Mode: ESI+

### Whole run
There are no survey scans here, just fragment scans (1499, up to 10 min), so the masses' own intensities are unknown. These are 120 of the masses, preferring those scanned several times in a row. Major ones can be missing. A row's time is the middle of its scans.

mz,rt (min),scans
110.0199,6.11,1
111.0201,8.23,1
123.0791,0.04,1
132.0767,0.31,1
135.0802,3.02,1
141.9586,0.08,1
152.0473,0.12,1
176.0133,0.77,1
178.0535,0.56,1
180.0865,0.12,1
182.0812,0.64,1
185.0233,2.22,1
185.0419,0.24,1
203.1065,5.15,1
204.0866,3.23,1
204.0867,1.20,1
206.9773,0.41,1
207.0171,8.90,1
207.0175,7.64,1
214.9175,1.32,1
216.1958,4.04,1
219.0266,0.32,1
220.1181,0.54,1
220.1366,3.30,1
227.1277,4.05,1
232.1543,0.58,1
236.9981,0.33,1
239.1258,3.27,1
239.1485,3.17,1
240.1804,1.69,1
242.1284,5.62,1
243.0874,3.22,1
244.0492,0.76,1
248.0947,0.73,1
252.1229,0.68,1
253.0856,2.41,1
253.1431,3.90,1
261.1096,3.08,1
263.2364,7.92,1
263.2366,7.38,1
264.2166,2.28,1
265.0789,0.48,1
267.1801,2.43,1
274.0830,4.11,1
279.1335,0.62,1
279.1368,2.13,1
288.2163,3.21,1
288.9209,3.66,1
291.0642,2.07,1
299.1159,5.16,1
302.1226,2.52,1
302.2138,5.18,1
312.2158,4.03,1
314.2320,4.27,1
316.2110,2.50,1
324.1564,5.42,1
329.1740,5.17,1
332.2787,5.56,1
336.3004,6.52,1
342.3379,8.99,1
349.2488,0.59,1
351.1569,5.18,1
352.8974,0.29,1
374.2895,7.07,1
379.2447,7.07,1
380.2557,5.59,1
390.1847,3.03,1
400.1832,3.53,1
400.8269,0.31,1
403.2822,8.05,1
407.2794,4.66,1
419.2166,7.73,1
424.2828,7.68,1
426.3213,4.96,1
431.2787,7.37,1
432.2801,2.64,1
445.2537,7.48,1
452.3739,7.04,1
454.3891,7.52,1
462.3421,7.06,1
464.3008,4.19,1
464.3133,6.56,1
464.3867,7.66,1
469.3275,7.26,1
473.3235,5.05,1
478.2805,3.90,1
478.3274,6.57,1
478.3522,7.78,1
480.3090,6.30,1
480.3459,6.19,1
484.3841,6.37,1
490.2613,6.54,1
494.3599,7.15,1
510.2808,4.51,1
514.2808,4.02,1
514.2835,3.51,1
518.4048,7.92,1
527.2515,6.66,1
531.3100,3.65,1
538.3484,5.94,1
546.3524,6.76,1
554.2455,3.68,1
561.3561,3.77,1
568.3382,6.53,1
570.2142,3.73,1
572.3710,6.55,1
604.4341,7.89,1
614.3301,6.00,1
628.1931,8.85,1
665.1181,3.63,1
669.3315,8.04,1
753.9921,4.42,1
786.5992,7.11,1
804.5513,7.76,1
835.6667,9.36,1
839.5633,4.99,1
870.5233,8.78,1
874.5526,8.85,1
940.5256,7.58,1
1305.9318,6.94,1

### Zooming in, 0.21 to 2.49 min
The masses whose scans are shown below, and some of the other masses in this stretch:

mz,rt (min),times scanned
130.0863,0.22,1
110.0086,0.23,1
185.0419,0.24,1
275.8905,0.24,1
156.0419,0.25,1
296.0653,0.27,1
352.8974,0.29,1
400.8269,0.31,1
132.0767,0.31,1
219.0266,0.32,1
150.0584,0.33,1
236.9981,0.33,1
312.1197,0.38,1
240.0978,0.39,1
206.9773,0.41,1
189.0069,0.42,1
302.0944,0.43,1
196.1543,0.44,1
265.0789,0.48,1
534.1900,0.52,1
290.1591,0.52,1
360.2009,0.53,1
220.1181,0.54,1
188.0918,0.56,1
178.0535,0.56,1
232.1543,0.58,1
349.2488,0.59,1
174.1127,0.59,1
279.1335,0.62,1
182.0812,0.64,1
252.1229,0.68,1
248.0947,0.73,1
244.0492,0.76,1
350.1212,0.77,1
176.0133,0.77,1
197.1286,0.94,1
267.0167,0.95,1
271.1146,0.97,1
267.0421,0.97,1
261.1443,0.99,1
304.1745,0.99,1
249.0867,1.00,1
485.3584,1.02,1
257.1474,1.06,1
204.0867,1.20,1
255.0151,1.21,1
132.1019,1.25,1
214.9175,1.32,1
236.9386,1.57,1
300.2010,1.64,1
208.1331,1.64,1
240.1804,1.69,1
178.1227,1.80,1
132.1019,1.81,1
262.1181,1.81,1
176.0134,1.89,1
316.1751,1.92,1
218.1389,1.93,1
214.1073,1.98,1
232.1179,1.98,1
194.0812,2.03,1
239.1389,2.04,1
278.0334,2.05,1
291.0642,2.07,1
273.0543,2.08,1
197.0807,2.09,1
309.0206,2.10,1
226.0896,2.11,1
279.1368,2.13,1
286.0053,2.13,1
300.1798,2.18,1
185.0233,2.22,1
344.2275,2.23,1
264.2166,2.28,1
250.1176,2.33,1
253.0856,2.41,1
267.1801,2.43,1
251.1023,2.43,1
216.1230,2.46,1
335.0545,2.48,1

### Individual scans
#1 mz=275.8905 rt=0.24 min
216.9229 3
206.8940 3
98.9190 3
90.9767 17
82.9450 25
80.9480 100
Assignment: Reads as inorganic or metal-containing ion.

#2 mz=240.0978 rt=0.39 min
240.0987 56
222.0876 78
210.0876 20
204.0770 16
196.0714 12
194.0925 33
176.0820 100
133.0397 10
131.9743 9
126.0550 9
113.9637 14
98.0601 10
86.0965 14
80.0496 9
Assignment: Ion formula C10H14N3O4+; adduct and structure open.
Peaks: m/z 240.0987 C10H14N3O4+ precursor | m/z 222.0876 C10H12N3O3+ | m/z 210.0876 C9H12N3O3+ | m/z 204.0770 C10H10N3O2+ | m/z 196.0714 C8H10N3O3+ | m/z 194.0925 C9H12N3O2+ | m/z 176.0820 C9H10N3O+ | m/z 133.0397 C7H5N2O+ | m/z 126.0550 C6H8NO2+ | m/z 98.0601 C5H8NO+ | m/z 80.0496 C5H6N+

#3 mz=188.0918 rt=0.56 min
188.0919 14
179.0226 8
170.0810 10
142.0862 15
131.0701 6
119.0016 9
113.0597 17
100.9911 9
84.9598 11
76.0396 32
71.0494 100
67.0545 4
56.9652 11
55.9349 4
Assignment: Ion formula C8H14NO4+; adduct and structure open.
Structure candidates for C8H13NO4 [M+H]+, most likely first: CCCC(=O)CC(=O)NCC(=O)O (in silico) 0.08 | 2-[[2-(oxolan-2-yl)acetyl]amino]acetic acid, O=C(O)CNC(=O)CC1CCCO1 0.07 | other 0.85
Peaks: m/z 188.0919 C8H14NO4+ precursor | m/z 170.0810 C8H12NO3+ | m/z 142.0862 C7H12NO2+ | m/z 131.0701 C6H11O3+ | m/z 113.0597 C6H9O2+ | m/z 76.0396 C2H6NO2+ | m/z 71.0494 C4H7O+ | m/z 67.0545 C5H7+

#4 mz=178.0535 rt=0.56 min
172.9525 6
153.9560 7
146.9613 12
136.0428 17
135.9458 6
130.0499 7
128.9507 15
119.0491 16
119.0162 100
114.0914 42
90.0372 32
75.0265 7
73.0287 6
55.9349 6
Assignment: Likely formula C6H11NO3S ([M+H]+, ion C6H12NO3S+). Likely class: Carboxylic acids and derivatives.
Structure candidates for C6H11NO3S [M+H]+, most likely first: N-Acetyl-S-methyl-cysteine, CSCC(NC(C)=O)C(=O)O 0.38 | other 0.62
Peaks: m/z 136.0428 C4H10NO2S+ | m/z 130.0499 C5H8NO3+ | m/z 119.0162 C4H7O2S+ | m/z 114.0914 C6H12NO+ | m/z 90.0372 C3H8NS+ | m/z 75.0265 C3H7S+ | m/z 73.0287 C3H5O2+

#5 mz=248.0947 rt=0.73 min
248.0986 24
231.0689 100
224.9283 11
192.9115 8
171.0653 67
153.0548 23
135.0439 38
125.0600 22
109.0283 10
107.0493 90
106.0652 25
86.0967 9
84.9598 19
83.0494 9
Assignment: Ion formula C10H18NO4S+; adduct and structure open.
Peaks: m/z 231.0689 C10H15O4S+ | m/z 171.0653 C8H11O4+ | m/z 153.0548 C8H9O3+ | m/z 135.0439 C8H7O2+ | m/z 125.0600 C7H9O2+ | m/z 109.0283 C6H5O2+ | m/z 107.0493 C7H7O+ | m/z 83.0494 C5H7O+

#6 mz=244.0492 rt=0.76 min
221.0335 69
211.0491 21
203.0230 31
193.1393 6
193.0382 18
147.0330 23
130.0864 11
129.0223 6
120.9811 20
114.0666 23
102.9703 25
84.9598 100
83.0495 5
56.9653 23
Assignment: Likely calcium adduct ion: CaC8H14NO5+.

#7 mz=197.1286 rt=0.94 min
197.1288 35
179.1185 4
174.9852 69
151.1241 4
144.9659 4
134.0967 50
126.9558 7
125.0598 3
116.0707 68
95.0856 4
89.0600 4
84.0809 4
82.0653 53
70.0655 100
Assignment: Likely formula C10H16N2O2 ([M+H]+, ion C10H17N2O2+). Likely class: Carboxylic acids and derivatives.
Peaks: m/z 197.1288 C10H17N2O2+ precursor | m/z 179.1185 C10H15N2O+ | m/z 134.0967 C9H12N+ | m/z 116.0707 C5H10NO2+ | m/z 84.0809 C5H10N+ | m/z 82.0653 C5H8N+ | m/z 70.0655 C4H8N+

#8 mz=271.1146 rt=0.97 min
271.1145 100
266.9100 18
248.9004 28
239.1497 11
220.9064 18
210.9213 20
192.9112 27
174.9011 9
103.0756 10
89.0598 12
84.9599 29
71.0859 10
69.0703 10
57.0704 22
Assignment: Reads as inorganic or metal-containing ion.

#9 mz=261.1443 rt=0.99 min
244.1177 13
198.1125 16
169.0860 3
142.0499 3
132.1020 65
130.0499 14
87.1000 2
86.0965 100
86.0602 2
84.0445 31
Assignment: Level 2: gamma-Glutamylleucine | C11H20N2O5 | [M+H]+ | CC(C)CC(N=C(O)CCC(N)C(=O)O)C(=O)O Regioisomers cannot be ruled out by MS2.
Peaks: m/z 244.1177 C11H18NO5+ | m/z 198.1125 C10H16NO3+ | m/z 169.0860 C9H13O3+ | m/z 142.0499 C6H8NO3+ | m/z 132.1020 C6H14NO2+ | m/z 130.0499 C5H8NO3+ | m/z 86.0965 C5H12N+ | m/z 86.0602 C4H8NO+ | m/z 84.0445 C4H6NO+

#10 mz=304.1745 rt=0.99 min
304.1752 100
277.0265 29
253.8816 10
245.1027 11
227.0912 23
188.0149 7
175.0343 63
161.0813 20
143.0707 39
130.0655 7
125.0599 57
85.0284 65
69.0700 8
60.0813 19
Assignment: Lipid: CAR 7:1;O2 (C14H25NO6, [M+H]+).
Peaks: m/z 304.1752 C14H26NO6+ precursor | m/z 245.1027 C11H17O6+ | m/z 227.0912 C11H15O5+ | m/z 161.0813 C7H13O4+ | m/z 143.0707 C7H11O3+ | m/z 130.0655 C9H8N+ | m/z 125.0599 C7H9O2+ | m/z 85.0284 C4H5O2+ | m/z 69.0700 C5H9+ | m/z 60.0813 C3H10N+

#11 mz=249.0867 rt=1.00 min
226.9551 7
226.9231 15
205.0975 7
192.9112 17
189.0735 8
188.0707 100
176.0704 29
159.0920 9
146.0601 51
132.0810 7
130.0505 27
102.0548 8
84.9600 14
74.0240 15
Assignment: Likely formula C12H12N2O4 ([M+H]+, ion C12H13N2O4+).
Structure candidates for C12H12N2O4 [M+H]+, most likely first: 3-(2-amino-2-carboxyethyl)indole-1-carboxylic acid, NC(Cc1cn(C(=O)O)c2ccccc12)C(=O)O 0.35 | 2-(carboxyamino)-3-(1H-indol-3-yl)propanoic acid, O=C(O)NC(Cc1c[nH]c2ccccc12)C(=O)O 0.14 | other 0.51
Peaks: m/z 205.0975 C11H13N2O2+ | m/z 188.0707 C11H10NO2+ | m/z 176.0704 C10H10NO2+ | m/z 159.0920 C10H11N2+ | m/z 146.0601 C9H8NO+ | m/z 132.0810 C9H10N+ | m/z 130.0505 C5H8NO3+ | m/z 102.0548 C4H8NO2+ | m/z 74.0240 C2H4NO2+

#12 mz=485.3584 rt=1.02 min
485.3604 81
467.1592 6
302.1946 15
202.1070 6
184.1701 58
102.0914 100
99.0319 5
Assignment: Likely formula C26H48N2O6 ([M+H]+, ion C26H49N2O6+). Likely class: Piperidines.
Structure candidates for C26H48N2O6 [M+H]+, most likely first: CC1(C)CC(OC(=O)CCC(=O)OC2CC(C)(C)N(CCO)C(C)(C)C2)CC(C)(C)N1CCO 0.49 | CCON1C(C)(C)CC(OC(=O)CCC(=O)OC2CC(C)(C)N(OCC)C(C)(C)C2)CC1(C)C 0.05 | other 0.46
Peaks: m/z 485.3604 C26H49N2O6+ precursor | m/z 202.1070 C9H16NO4+ | m/z 184.1701 C11H22NO+ | m/z 102.0914 C5H12NO+

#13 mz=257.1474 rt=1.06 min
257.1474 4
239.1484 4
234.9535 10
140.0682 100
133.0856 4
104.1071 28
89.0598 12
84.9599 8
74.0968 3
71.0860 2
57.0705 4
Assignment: Ion formula C10H22N2NaO4+; adduct and structure open.
Peaks: m/z 257.1474 C10H22N2NaO4+ precursor | m/z 140.0682 C5H11NNaO2+ | m/z 133.0856 C6H13O3+ | m/z 104.1071 C5H14NO+ | m/z 89.0598 C4H9O2+

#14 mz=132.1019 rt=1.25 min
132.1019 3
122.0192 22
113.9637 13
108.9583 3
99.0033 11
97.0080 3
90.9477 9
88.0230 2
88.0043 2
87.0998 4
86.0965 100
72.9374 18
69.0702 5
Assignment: Likely formula C6H13NO2 ([M+H]+, ion C6H14NO2+). Likely class: Carboxylic acids and derivatives.
Structure candidates for C6H13NO2 [M+H]+, most likely first: Leucine, CC(C)CC(N)C(=O)O 0.29 | Isoleucine, CCC(C)C(N)C(=O)O 0.12 | Norleucine, CCCCC(N)C(=O)O 0.05 | other 0.54
Peaks: m/z 132.1019 C6H14NO2+ precursor | m/z 86.0965 C5H12N+ | m/z 69.0702 C5H9+

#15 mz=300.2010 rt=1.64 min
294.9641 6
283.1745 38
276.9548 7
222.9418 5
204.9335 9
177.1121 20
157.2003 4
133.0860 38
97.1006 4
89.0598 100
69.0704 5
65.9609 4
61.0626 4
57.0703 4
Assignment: C12H26O7, seen as [M+NH4]+; assigned to Hexaethylene glycol, OCCOCCOCCOCCOCCOCCO.
Structure candidates for C12H26O7 [M+NH4]+, most likely first: Hexaethylene glycol, OCCOCCOCCOCCOCCOCCO 0.91 | other 0.09
Peaks: m/z 283.1745 C12H27O7+ | m/z 133.0860 C6H13O3+ (piece *CCOCCOCCO) | m/z 89.0598 C4H9O2+ (piece *CCOCCO) | m/z 69.0704 C5H9+ | m/z 57.0703 C4H9+

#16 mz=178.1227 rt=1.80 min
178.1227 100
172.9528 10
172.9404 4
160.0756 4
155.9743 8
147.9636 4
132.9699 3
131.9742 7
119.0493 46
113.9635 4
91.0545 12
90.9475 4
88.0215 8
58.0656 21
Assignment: Ion formula C11H16NO+; adduct and structure open.
Peaks: m/z 178.1227 C11H16NO+ precursor | m/z 119.0493 C8H7O+ | m/z 91.0545 C7H7+ | m/z 58.0656 C3H8N+

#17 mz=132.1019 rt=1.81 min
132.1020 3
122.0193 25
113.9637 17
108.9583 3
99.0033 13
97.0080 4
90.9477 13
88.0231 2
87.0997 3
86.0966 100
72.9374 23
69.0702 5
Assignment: Likely formula C6H13NO2 ([M+H]+, ion C6H14NO2+). Likely class: Carboxylic acids and derivatives.
Structure candidates for C6H13NO2 [M+H]+, most likely first: Leucine, CC(C)CC(N)C(=O)O 0.29 | Isoleucine, CCC(C)C(N)C(=O)O 0.12 | Norleucine, CCCCC(N)C(=O)O 0.05 | other 0.54
Peaks: m/z 132.1020 C6H14NO2+ precursor | m/z 86.0966 C5H12N+ | m/z 69.0702 C5H9+

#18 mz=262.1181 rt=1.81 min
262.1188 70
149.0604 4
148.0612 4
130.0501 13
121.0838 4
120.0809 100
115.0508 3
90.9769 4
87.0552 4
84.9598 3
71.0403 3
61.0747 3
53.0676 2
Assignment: Best formula C13H15N3O3 as [M+H]+; not identified further.
Peaks: m/z 262.1188 C13H16N3O3+ precursor | m/z 130.0501 C5H8NO3+ | m/z 120.0809 C8H10N+ | m/z 87.0552 C3H7N2O+

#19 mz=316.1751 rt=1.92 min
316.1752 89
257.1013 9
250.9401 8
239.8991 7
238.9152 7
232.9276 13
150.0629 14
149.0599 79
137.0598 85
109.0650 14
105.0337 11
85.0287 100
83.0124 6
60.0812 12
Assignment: Level 3: CAR 8:2;O2 | C15H25NO6 | [M+H]+. The places of the oxygens and of any double bond are not determined.
Peaks: m/z 316.1752 C15H26NO6+ precursor | m/z 257.1013 C12H17O6+ | m/z 149.0599 C9H9O2+ | m/z 137.0598 C8H9O2+ | m/z 109.0650 C7H9O+ | m/z 105.0337 C7H5O+ | m/z 85.0287 C4H5O2+ | m/z 83.0124 C4H3O2+ | m/z 60.0812 C3H10N+

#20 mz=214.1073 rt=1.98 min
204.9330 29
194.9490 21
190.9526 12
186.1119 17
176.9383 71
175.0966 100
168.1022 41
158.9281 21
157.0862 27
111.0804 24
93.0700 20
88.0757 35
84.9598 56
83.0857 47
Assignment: C10H17NO5, seen as [M+H-H2O]+; assigned to Suberyl glycine, O=C(O)CCCCCCC(=O)NCC(=O)O.
Structure candidates for C10H17NO5 [M+H-H2O]+, most likely first: Suberyl glycine, O=C(O)CCCCCCC(=O)NCC(=O)O 0.91 | other 0.09
Peaks: m/z 186.1119 C9H16NO3+ | m/z 175.0966 C8H15O4+ | m/z 168.1022 C9H14NO2+ | m/z 157.0862 C8H13O3+ (piece *C(=O)CCCCCCC(=O)O) | m/z 111.0804 C7H11O+ | m/z 93.0700 C7H9+ | m/z 88.0757 C4H10NO+ | m/z 83.0857 C6H11+

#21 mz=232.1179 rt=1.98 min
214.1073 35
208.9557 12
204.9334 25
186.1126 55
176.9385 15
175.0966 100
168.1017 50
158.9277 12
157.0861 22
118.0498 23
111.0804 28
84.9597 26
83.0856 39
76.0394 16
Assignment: Comes out with scan 20, and together they fit one molecule, C10H17NO5, as [M+H-H2O]+ there and [M+H]+ here. Level 3: C10H17NO5 | [M+H]+ | Suberyl glycine or isomer | O=C(O)CCCCCCC(O)=NCC(=O)O.
Peaks: m/z 214.1073 C10H16NO4+ | m/z 186.1126 C9H16NO3+ | m/z 175.0966 C8H15O4+ | m/z 168.1017 C9H14NO2+ | m/z 157.0861 C8H13O3+ | m/z 111.0804 C7H11O+ | m/z 83.0856 C6H11+ | m/z 76.0394 C2H6NO2+

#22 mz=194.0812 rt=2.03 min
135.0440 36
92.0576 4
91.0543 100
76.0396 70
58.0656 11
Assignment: C10H11NO3, seen as [M+H]+; assigned to Phenylacetylglycine, O=C(O)CNC(=O)Cc1ccccc1.
Structure candidates for C10H11NO3 [M+H]+, most likely first: Phenylacetylglycine, O=C(O)CNC(=O)Cc1ccccc1 0.93 | other 0.07
Peaks: m/z 135.0440 C8H7O2+ | m/z 91.0543 C7H7+ benzyl/tropylium | m/z 76.0396 C2H6NO2+ | m/z 58.0656 C3H8N+

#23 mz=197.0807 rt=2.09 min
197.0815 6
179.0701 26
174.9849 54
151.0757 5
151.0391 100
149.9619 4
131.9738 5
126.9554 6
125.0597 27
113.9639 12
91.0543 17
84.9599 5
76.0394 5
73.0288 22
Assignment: Likely formula C10H12O4 ([M+H]+, ion C10H13O4+).
Structure candidates for C10H12O4 [M+H]+, most likely first: beta-Hydroxypropiovanillone, COc1cc(C(=O)CCO)ccc1O 0.19 | other 0.81
Peaks: m/z 197.0815 C10H13O4+ precursor | m/z 179.0701 C10H11O3+ | m/z 151.0757 C9H11O2+ | m/z 151.0391 C8H7O3+ | m/z 125.0597 C7H9O2+ | m/z 91.0543 C7H7+ | m/z 73.0288 C3H5O2+

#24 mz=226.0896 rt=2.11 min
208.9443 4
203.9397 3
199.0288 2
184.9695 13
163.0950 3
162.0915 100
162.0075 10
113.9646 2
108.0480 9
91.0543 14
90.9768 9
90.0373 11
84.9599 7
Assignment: Likely formula C11H15NO2S ([M+H]+, ion C11H16NO2S+).
Structure candidates for C11H15NO2S [M+H]+, most likely first: CS(=O)CCNC(=O)Cc1ccccc1 (in silico) 0.20 | other 0.80
Peaks: m/z 162.0915 C10H12NO+ | m/z 108.0480 C3H10NOS+ | m/z 91.0543 C7H7+ | m/z 90.0373 C3H8NS+

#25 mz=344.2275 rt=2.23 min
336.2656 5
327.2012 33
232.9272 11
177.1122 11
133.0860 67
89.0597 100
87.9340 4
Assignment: C14H30O8, seen as [M+NH4]+; assigned to heptaethylene glycol, OCCOCCOCCOCCOCCOCCOCCO. Likely class: Organooxygen compounds.
Structure candidates for C14H30O8 [M+NH4]+, most likely first: heptaethylene glycol, OCCOCCOCCOCCOCCOCCOCCO 0.95 | other 0.05
Peaks: m/z 327.2012 C14H31O8+ | m/z 177.1122 C8H17O4+ (piece *CCOCCOCCOCCO) | m/z 133.0860 C6H13O3+ (piece *CCOCCOCCO) | m/z 89.0597 C4H9O2+ (piece *CCOCCO)

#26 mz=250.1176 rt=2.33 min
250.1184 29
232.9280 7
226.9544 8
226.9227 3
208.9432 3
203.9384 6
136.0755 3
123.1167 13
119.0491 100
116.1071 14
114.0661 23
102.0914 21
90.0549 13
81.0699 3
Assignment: Best ion formula, uncertain: C12H16N3O3+.
Peaks: m/z 250.1184 C12H16N3O3+ precursor | m/z 123.1167 C9H15+ | m/z 119.0491 C8H7O+ | m/z 114.0661 C4H8N3O+ | m/z 102.0914 C5H12NO+ | m/z 90.0549 C3H8NO2+

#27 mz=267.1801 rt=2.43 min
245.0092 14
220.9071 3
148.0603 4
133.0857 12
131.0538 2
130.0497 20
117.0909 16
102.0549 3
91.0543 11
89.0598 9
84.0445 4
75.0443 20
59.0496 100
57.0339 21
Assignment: Likely formula C12H26O6 ([M+H]+, ion C12H27O6+).
Structure candidates for C12H26O6 [M+H]+, most likely first: 3-[2-[2-(2-hydroxypropoxy)propoxy]propoxy]propane-1,2-diol, CC(O)COC(C)COC(C)COCC(O)CO 0.16 | CC(CO)OCC(C)OCC(C)OCC(O)CO 0.12 | OCCCOCCCOCCCOCC(O)CO (in silico) 0.07 | CC(O)COC(CO)COC(C)COC(C)CO (in silico) 0.03 | other 0.62
Peaks: m/z 133.0857 C6H13O3+ | m/z 117.0909 C6H13O2+ | m/z 91.0543 C7H7+ | m/z 89.0598 C4H9O2+ | m/z 75.0443 C3H7O2+ | m/z 59.0496 C3H7O+ | m/z 57.0339 C3H5O+

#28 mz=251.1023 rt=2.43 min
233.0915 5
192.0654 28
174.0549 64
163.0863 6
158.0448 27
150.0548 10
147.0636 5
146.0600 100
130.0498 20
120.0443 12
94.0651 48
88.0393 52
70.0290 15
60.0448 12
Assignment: C12H14N2O4, [M+H]+, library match (level 2). SMILES CC(=O)NC(CC(=O)c1ccccc1N)C(=O)O.
Peaks: m/z 233.0915 C12H13N2O3+ | m/z 192.0654 C10H10NO3+ (piece *C(CC(=O)c1ccccc1N)C(=O)O) | m/z 174.0549 C10H8NO2+ | m/z 163.0863 C9H11N2O+ | m/z 158.0448 C6H8NO4+ (piece *C(=O)CC(NC(C)=O)C(=O)O) | m/z 150.0548 C8H8NO2+ | m/z 146.0600 C9H8NO+ | m/z 130.0498 C5H8NO3+ (piece *CC(NC(C)=O)C(=O)O) | m/z 120.0443 C7H6NO+ (piece *C(=O)c1ccccc1N) | m/z 94.0651 C6H8N+ (piece *c1ccccc1N) | m/z 88.0393 C3H6NO2+ | m/z 70.0290 C3H4NO+ | m/z 60.0448 C2H6NO+

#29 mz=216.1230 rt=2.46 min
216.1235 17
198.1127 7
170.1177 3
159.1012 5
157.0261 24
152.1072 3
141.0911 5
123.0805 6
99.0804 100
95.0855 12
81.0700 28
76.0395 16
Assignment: Likely formula C10H17NO4 ([M+H]+, ion C10H18NO4+). Likely class: Carboxylic acids and derivatives.
Structure candidates for C10H17NO4 [M+H]+, most likely first: CC1CCCC(CC(=O)NCC(=O)O)O1 (in silico) 0.15 | other 0.85
Peaks: m/z 216.1235 C10H18NO4+ precursor | m/z 198.1127 C10H16NO3+ | m/z 159.1012 C8H15O3+ | m/z 141.0911 C8H13O2+ | m/z 123.0805 C8H11O+ | m/z 99.0804 C6H11O+ | m/z 95.0855 C7H11+ | m/z 81.0700 C6H9+ | m/z 76.0395 C2H6NO2+

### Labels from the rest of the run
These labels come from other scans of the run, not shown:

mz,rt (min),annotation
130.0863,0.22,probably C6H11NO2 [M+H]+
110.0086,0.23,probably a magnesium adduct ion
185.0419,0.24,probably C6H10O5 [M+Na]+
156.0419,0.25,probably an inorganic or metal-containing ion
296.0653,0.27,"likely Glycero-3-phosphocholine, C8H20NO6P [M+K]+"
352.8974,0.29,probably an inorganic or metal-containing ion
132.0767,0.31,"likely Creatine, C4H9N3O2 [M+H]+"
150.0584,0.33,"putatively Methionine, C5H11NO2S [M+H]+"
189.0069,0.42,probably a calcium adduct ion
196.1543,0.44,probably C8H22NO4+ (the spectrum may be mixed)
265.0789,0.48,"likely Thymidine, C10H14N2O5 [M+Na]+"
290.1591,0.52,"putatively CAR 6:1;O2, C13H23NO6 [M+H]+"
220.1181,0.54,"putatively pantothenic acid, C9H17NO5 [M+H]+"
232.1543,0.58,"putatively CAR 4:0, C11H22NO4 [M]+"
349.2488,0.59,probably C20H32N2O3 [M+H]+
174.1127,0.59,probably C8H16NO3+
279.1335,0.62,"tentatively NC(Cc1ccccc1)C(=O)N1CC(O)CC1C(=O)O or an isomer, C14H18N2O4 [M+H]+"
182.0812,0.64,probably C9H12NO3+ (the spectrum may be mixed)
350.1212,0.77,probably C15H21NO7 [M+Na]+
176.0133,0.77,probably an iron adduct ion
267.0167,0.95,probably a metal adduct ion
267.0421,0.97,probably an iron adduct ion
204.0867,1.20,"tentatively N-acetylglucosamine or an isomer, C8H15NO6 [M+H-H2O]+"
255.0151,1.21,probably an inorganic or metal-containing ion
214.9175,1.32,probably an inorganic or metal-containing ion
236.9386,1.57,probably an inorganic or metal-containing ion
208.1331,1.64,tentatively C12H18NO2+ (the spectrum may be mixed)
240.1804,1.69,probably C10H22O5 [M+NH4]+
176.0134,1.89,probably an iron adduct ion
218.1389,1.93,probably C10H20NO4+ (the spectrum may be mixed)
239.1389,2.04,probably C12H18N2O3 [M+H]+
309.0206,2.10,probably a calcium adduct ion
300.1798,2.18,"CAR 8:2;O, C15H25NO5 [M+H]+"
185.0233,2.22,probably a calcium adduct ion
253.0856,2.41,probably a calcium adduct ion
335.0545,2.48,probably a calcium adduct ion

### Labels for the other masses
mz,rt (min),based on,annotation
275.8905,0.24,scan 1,probably an inorganic or metal-containing ion
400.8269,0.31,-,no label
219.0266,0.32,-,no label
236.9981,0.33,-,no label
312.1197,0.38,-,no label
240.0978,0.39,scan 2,C10H14N3O4+
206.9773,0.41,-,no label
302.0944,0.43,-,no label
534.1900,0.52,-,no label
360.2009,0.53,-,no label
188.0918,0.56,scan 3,C8H14NO4+
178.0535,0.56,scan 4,probably C6H11NO3S [M+H]+
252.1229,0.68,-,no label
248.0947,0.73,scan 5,C10H18NO4S+
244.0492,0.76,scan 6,probably a calcium adduct ion
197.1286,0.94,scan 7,probably C10H16N2O2 [M+H]+
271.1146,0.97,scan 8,probably an inorganic or metal-containing ion
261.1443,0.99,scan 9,"putatively gamma-Glutamylleucine or an isomer, C11H20N2O5 [M+H]+"
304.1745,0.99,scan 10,"CAR 7:1;O2, C14H25NO6 [M+H]+"
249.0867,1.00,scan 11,probably C12H12N2O4 [M+H]+
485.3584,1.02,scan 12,probably C26H48N2O6 [M+H]+
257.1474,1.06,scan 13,C10H22N2NaO4+
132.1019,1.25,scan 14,probably C6H13NO2 [M+H]+
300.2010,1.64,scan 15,"Hexaethylene glycol, C12H26O7 [M+NH4]+, usually a lab contaminant"
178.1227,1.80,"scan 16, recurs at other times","C11H16NO+ (perhaps background, or a peak's tail)"
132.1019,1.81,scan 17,probably C6H13NO2 [M+H]+
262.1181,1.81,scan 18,probably C13H15N3O3 [M+H]+
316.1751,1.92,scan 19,"CAR 8:2;O2, C15H25NO6 [M+H]+"
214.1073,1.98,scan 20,"Suberyl glycine, C10H17NO5 [M+H-H2O]+"
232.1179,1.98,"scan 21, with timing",probably [M+H]+ of the molecule that gives 214.1073 (Suberyl glycine)
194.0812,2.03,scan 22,"Phenylacetylglycine, C10H11NO3 [M+H]+"
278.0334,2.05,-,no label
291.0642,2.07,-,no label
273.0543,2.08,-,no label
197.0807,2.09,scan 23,probably C10H12O4 [M+H]+
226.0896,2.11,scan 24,probably C11H15NO2S [M+H]+
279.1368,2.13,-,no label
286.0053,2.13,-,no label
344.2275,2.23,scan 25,"heptaethylene glycol, C14H30O8 [M+NH4]+, usually a lab contaminant"
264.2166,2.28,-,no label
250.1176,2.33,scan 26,tentatively C12H16N3O3+
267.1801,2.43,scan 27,probably C12H26O6 [M+H]+
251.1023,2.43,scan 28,"putatively CC(=O)NC(CC(=O)c1ccccc1N)C(=O)O, C12H14N2O4 [M+H]+"
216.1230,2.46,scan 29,probably C10H17NO4 [M+H]+

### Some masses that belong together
- At 1.98 min, 2 masses probably come from one molecule, Suberyl glycine (C10H17NO5): 214.1073 [M+H-H2O]+ and 232.1179 [M+H]+.